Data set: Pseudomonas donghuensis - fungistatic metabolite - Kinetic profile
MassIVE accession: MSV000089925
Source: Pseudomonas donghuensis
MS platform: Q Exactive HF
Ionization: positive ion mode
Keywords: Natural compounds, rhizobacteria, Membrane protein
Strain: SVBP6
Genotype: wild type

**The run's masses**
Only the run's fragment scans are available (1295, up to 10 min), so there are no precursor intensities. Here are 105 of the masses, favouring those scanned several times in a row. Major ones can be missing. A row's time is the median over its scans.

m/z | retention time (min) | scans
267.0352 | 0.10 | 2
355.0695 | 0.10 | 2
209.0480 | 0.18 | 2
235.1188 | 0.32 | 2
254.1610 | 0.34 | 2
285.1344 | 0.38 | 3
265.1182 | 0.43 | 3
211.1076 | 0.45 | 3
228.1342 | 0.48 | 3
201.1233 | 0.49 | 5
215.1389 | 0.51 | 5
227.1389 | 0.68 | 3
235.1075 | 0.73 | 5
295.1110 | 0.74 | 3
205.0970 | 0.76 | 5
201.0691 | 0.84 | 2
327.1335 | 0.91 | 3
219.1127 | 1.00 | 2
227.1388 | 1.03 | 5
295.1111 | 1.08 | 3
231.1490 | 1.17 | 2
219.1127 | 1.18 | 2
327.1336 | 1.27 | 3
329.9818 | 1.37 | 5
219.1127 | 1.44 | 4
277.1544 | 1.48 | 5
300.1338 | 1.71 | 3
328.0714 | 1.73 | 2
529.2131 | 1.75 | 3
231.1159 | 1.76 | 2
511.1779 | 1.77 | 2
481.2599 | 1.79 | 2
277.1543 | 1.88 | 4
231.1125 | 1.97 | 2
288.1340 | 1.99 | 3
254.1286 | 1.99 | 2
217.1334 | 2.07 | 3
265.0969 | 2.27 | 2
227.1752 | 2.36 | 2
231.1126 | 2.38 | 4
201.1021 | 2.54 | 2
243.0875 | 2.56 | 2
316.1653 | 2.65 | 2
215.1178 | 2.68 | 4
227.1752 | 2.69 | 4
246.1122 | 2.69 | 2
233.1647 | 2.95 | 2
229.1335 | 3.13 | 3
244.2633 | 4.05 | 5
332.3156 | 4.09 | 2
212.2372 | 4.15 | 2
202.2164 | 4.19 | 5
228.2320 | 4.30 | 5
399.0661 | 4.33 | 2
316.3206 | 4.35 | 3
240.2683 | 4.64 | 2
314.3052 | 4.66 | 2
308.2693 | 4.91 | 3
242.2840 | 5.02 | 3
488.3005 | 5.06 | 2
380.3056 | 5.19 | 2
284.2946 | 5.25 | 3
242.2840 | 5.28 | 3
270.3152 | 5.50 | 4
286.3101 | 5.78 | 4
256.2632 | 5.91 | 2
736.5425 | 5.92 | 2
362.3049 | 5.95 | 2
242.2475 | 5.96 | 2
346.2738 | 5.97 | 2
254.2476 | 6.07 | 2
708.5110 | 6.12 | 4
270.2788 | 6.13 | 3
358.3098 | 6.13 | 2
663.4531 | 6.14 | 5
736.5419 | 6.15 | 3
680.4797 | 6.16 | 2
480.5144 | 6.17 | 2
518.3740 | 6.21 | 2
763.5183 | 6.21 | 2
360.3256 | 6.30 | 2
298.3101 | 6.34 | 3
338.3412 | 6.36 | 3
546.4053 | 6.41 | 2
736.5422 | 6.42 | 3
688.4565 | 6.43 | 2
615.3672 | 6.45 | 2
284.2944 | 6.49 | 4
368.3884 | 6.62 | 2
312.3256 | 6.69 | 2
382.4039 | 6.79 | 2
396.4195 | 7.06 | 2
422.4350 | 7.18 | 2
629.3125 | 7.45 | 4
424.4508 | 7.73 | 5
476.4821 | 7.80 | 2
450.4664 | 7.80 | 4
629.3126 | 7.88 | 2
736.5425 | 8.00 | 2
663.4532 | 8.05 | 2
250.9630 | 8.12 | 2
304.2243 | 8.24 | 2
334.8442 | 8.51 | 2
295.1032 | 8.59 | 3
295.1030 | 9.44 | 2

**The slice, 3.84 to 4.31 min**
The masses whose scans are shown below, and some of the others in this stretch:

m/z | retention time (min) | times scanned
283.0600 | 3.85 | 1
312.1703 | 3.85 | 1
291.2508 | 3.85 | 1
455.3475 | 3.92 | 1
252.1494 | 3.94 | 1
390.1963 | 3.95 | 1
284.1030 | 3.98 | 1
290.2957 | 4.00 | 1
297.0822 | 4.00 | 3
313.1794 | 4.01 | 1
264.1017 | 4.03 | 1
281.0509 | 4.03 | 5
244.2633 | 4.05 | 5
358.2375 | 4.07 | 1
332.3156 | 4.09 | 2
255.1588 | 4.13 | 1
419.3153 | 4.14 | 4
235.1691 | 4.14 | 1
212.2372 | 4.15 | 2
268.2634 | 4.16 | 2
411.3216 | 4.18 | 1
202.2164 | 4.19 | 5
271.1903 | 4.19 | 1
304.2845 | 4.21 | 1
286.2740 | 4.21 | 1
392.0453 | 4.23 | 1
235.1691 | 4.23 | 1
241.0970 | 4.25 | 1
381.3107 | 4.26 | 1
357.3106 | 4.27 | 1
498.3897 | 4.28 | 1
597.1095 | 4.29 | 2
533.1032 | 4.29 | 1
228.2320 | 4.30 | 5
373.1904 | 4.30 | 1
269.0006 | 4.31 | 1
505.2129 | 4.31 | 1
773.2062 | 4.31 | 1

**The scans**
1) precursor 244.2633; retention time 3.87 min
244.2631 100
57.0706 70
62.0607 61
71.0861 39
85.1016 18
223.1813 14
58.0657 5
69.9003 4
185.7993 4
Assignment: Ion C15H34NO+, likely [M+H]+ of C15H33NO; structure open. Confidence 0.98.
Possible structures for C15H33NO [M+H]+ (probability):
- 2-(tridecan-2-ylamino)ethanol, CCCCCCCCCCCC(C)NCCO 16%
- something else 84%
Peaks:
- m/z 57.0706 C4H9+
- m/z 58.0657 C3H8N+
- m/z 62.0607 C2H8NO+
- m/z 71.0861 C5H11+
- m/z 85.1016 C6H13+
- m/z 244.2631 C15H34NO+ precursor

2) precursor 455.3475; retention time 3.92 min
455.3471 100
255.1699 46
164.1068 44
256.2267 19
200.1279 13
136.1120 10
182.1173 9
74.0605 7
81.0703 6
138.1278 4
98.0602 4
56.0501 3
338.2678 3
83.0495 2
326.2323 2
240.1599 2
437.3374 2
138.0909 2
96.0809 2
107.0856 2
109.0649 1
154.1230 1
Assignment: Ion formula C25H47N2O5+; adduct and structure open. Confidence 0.98.
Peaks:
- m/z 56.0501 C3H6N+
- m/z 74.0605 C3H8NO+
- m/z 81.0703 C6H9+
- m/z 83.0495 C5H7O+
- m/z 98.0602 C5H8NO+
- m/z 136.1120 C9H14N+
- m/z 138.1278 C9H16N+
- m/z 164.1068 C10H14NO+
- m/z 182.1173 C10H16NO2+
- m/z 200.1279 C10H18NO3+
- m/z 240.1599 C13H22NO3+
- m/z 255.1699 C13H23N2O3+
- m/z 256.2267 C15H30NO2+
- m/z 326.2323 C18H32NO4+
- m/z 437.3374 C25H45N2O4+
- m/z 455.3471 C25H47N2O5+ precursor

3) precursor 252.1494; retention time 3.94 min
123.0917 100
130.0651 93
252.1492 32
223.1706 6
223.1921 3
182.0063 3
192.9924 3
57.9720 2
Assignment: Ion C16H18N3+, likely [M+H]+ of C16H17N3; structure open. Confidence 0.93.
Peaks:
- m/z 123.0917 C7H11N2+
- m/z 130.0651 C9H8N+
- m/z 252.1492 C16H18N3+ precursor

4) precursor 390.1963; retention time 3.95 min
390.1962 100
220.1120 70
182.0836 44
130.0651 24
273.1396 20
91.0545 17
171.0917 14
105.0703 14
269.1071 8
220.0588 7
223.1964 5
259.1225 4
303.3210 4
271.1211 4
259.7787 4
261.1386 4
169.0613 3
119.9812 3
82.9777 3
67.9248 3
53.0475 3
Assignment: Ion formula C27H24N3+; adduct and structure open. Confidence 0.92.
Peaks:
- m/z 91.0545 C7H7+
- m/z 105.0703 C8H9+
- m/z 130.0651 C9H8N+
- m/z 171.0917 C11H11N2+
- m/z 182.0836 C12H10N2+•
- m/z 220.1120 C16H14N+
- m/z 259.1225 C18H15N2+
- m/z 261.1386 C18H17N2+
- m/z 269.1071 C19H13N2+
- m/z 273.1396 C19H17N2+
- m/z 390.1962 C27H24N3+ precursor

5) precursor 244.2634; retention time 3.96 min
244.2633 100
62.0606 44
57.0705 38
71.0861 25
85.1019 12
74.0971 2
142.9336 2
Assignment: Ion C15H34NO+, likely [M+H]+ of C15H33NO; structure open. Confidence 0.99.
Possible structures for C15H33NO [M+H]+ (probability):
- 2-(tridecan-2-ylamino)ethanol, CCCCCCCCCCCC(C)NCCO 16%
- something else 84%
Peaks:
- m/z 57.0705 C4H9+
- m/z 62.0606 C2H8NO+
- m/z 71.0861 C5H11+
- m/z 74.0971 C4H12N+
- m/z 85.1019 C6H13+
- m/z 244.2633 C15H34NO+ precursor

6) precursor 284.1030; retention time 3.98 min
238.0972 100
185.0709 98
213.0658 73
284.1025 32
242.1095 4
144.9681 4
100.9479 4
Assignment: Ion C15H14N3O3+, likely [M+H]+ of C15H13N3O3; structure open. Confidence 1.00.
Possible structures for C15H13N3O3 [M+H]+ (probability):
- 2-(9H-pyrido[3,4-b]indole-3-carbonylamino)propanoic acid, CC(NC(=O)c1cc2c(cn1)[nH]c1ccccc12)C(=O)O 29%
- CC(NC(=O)c1nccc2c1[nH]c1ccccc12)C(=O)O (in silico) 15%
- something else 56%
Peaks:
- m/z 185.0709 C11H9N2O+
- m/z 213.0658 C12H9N2O2+
- m/z 238.0972 C14H12N3O+
- m/z 284.1025 C15H14N3O3+ precursor

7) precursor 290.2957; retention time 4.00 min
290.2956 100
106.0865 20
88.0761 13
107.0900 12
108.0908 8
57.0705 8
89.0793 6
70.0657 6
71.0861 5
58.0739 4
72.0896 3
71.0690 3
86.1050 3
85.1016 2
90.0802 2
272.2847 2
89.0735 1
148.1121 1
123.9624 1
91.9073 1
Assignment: Small ions: 88.0761 C4H10NO+, 85.1016 C6H13+, 71.0861 C5H11+. Formula: undetermined. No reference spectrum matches.

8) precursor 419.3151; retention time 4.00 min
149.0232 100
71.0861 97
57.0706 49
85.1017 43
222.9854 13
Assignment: Ion C26H43O4+, likely [M+H]+ of C26H42O4; structure open. Confidence 0.98.
Peaks:
- m/z 57.0706 C4H9+
- m/z 71.0861 C5H11+
- m/z 85.1017 C6H13+
- m/z 149.0232 C8H5O3+

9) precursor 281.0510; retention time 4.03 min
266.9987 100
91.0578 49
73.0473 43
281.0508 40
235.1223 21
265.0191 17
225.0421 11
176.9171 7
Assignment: Reads as siloxane background ion. Confidence 0.95.

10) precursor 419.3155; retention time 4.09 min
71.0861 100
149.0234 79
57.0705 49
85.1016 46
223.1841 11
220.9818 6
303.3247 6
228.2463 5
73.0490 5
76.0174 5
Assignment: Ion C26H43O4+, likely [M+H]+ of C26H42O4; structure open. Confidence 0.97.
Peaks:
- m/z 57.0705 C4H9+
- m/z 71.0861 C5H11+
- m/z 85.1016 C6H13+
- m/z 149.0234 C8H5O3+

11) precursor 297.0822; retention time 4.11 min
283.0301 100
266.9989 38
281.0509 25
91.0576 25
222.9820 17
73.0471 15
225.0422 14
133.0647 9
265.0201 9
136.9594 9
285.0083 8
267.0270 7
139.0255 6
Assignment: Likely iron adduct ion: FeC10H25O4S+. Confidence 0.68.

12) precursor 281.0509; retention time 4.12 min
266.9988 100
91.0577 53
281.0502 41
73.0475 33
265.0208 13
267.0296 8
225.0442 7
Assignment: Reads as siloxane background ion. Confidence 0.95.

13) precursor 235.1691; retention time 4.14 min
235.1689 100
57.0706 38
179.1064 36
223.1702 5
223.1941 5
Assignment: Tentatively 3,5-Ditert-butyl-4-hydroxybenzaldehyde, CC(C)(C)c1cc(C=O)cc(C(C)(C)C)c1O or a related isomer (C15H22O2, [M+H]+). Confidence 0.52.
Possible structures for C15H22O2 [M+H]+ (probability):
- 3,5-Ditert-butyl-4-hydroxybenzaldehyde, CC(C)(C)c1cc(C=O)cc(C(C)(C)C)c1O 48%
- 3,5-Di-tert-butylsalicylaldehyde, CC(C)(C)c1cc(C=O)c(O)c(C(C)(C)C)c1 7%
- something else 45%
Peaks:
- m/z 57.0706 C4H9+
- m/z 179.1064 C11H15O2+
- m/z 235.1689 C15H23O2+ precursor

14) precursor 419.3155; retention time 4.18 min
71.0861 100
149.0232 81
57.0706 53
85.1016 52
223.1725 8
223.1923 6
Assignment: Ion C26H43O4+, likely [M+H]+ of C26H42O4; structure open. Confidence 0.98.
Peaks:
- m/z 57.0706 C4H9+
- m/z 71.0861 C5H11+
- m/z 85.1016 C6H13+
- m/z 149.0232 C8H5O3+

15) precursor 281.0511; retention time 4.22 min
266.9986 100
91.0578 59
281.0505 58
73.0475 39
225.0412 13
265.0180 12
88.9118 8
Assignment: Reads as siloxane background ion. Confidence 0.95.

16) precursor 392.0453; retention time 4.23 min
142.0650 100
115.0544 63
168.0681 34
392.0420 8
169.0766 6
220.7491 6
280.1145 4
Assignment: Small ions: 169.0766 C11H9N2+, 142.0650 C10H8N+, 115.0544 C9H7+. Formula: undetermined. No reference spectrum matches.

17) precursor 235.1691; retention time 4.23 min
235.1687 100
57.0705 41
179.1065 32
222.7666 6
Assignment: [M+H]+ of C15H22O2; probably 3,5-Ditert-butyl-4-hydroxybenzaldehyde, CC(C)(C)c1cc(C=O)cc(C(C)(C)C)c1O or a near isomer. Confidence 0.83.
Possible structures for C15H22O2 [M+H]+ (probability):
- 3,5-Ditert-butyl-4-hydroxybenzaldehyde, CC(C)(C)c1cc(C=O)cc(C(C)(C)C)c1O 48%
- 3,5-Di-tert-butylsalicylaldehyde, CC(C)(C)c1cc(C=O)c(O)c(C(C)(C)C)c1 11%
- something else 41%
Peaks:
- m/z 57.0705 C4H9+
- m/z 179.1065 C11H15O2+
- m/z 235.1687 C15H23O2+ precursor

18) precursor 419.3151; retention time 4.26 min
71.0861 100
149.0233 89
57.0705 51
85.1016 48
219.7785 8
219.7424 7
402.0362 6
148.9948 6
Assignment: Ion C26H43O4+, likely [M+H]+ of C26H42O4; structure open. Confidence 0.97. Likely class: Benzene and substituted derivatives.
Peaks:
- m/z 57.0705 C4H9+
- m/z 71.0861 C5H11+
- m/z 85.1016 C6H13+
- m/z 149.0233 C8H5O3+

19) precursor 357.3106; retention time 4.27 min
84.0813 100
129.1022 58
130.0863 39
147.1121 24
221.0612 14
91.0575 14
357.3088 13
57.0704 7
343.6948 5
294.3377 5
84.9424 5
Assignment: Ion C20H41N2O3+, likely [M+H]+ of C20H40N2O3; structure open. Confidence 0.96.
Possible structures for C20H40N2O3 [M+H]+ (probability):
- N6-myristoyl lysine, CCCCCCCCCCCCCC(=O)NCCCCC(N)C(=O)O 13%
- Lys-C14:0, CCCCCCCCCCCCCC(=O)NC(CCCCN)C(=O)O 13%
- something else 74%
Peaks:
- m/z 57.0704 C4H9+
- m/z 84.0813 C5H10N+
- m/z 129.1022 C6H13N2O+
- m/z 130.0863 C6H12NO2+
- m/z 147.1121 C6H15N2O2+
- m/z 357.3088 C20H41N2O3+ precursor

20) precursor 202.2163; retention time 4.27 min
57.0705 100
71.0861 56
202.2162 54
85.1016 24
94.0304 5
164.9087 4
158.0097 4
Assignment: Ion formula C12H28NO+; adduct and structure open. Confidence 1.00.
Peaks:
- m/z 57.0705 C4H9+
- m/z 71.0861 C5H11+
- m/z 85.1016 C6H13+
- m/z 202.2162 C12H28NO+ precursor

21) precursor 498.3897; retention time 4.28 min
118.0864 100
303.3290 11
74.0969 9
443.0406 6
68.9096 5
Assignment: Small ions: 118.0864 C5H12NO2+, 74.0969 C4H12N+. Candidate ion formulas, none certain: C27H52N3O5+ 0.35. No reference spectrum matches.

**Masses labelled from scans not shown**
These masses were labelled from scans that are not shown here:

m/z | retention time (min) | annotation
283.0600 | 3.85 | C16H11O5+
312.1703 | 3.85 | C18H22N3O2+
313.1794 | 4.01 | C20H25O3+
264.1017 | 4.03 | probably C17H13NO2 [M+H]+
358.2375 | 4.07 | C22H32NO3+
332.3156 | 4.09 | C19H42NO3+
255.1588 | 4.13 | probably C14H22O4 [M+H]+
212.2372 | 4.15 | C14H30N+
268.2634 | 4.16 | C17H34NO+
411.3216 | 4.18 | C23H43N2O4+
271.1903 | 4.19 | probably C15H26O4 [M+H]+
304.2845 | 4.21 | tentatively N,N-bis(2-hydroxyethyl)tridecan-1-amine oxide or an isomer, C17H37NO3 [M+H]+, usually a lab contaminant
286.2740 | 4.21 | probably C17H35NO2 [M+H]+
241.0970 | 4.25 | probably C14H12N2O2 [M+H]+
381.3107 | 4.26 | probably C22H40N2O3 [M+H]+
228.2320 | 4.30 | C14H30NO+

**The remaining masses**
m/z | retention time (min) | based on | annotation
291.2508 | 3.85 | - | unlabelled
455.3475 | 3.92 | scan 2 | C25H47N2O5+
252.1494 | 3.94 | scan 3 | probably C16H17N3 [M+H]+
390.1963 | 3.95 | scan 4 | C27H24N3+
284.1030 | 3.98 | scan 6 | probably C15H13N3O3 [M+H]+
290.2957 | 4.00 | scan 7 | unlabelled
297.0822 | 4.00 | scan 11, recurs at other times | probably an iron adduct ion (perhaps background, or a peak's tail)
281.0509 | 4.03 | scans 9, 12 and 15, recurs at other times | probably a siloxane background ion (perhaps background, or a peak's tail)
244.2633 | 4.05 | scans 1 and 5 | probably C15H33NO [M+H]+
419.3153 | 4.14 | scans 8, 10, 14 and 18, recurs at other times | probably C26H42O4 [M+H]+ (perhaps background, or a peak's tail)
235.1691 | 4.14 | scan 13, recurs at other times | tentatively 3,5-Ditert-butyl-4-hydroxybenzaldehyde or an isomer, C15H22O2 [M+H]+, usually a lab contaminant (perhaps background, or a peak's tail)
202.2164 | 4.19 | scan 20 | C12H28NO+
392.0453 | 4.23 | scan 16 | unlabelled
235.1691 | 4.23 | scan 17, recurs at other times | likely 3,5-Ditert-butyl-4-hydroxybenzaldehyde or an isomer, C15H22O2 [M+H]+, usually a lab contaminant (perhaps background, or a peak's tail)
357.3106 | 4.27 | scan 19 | probably C20H40N2O3 [M+H]+
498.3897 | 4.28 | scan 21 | unlabelled
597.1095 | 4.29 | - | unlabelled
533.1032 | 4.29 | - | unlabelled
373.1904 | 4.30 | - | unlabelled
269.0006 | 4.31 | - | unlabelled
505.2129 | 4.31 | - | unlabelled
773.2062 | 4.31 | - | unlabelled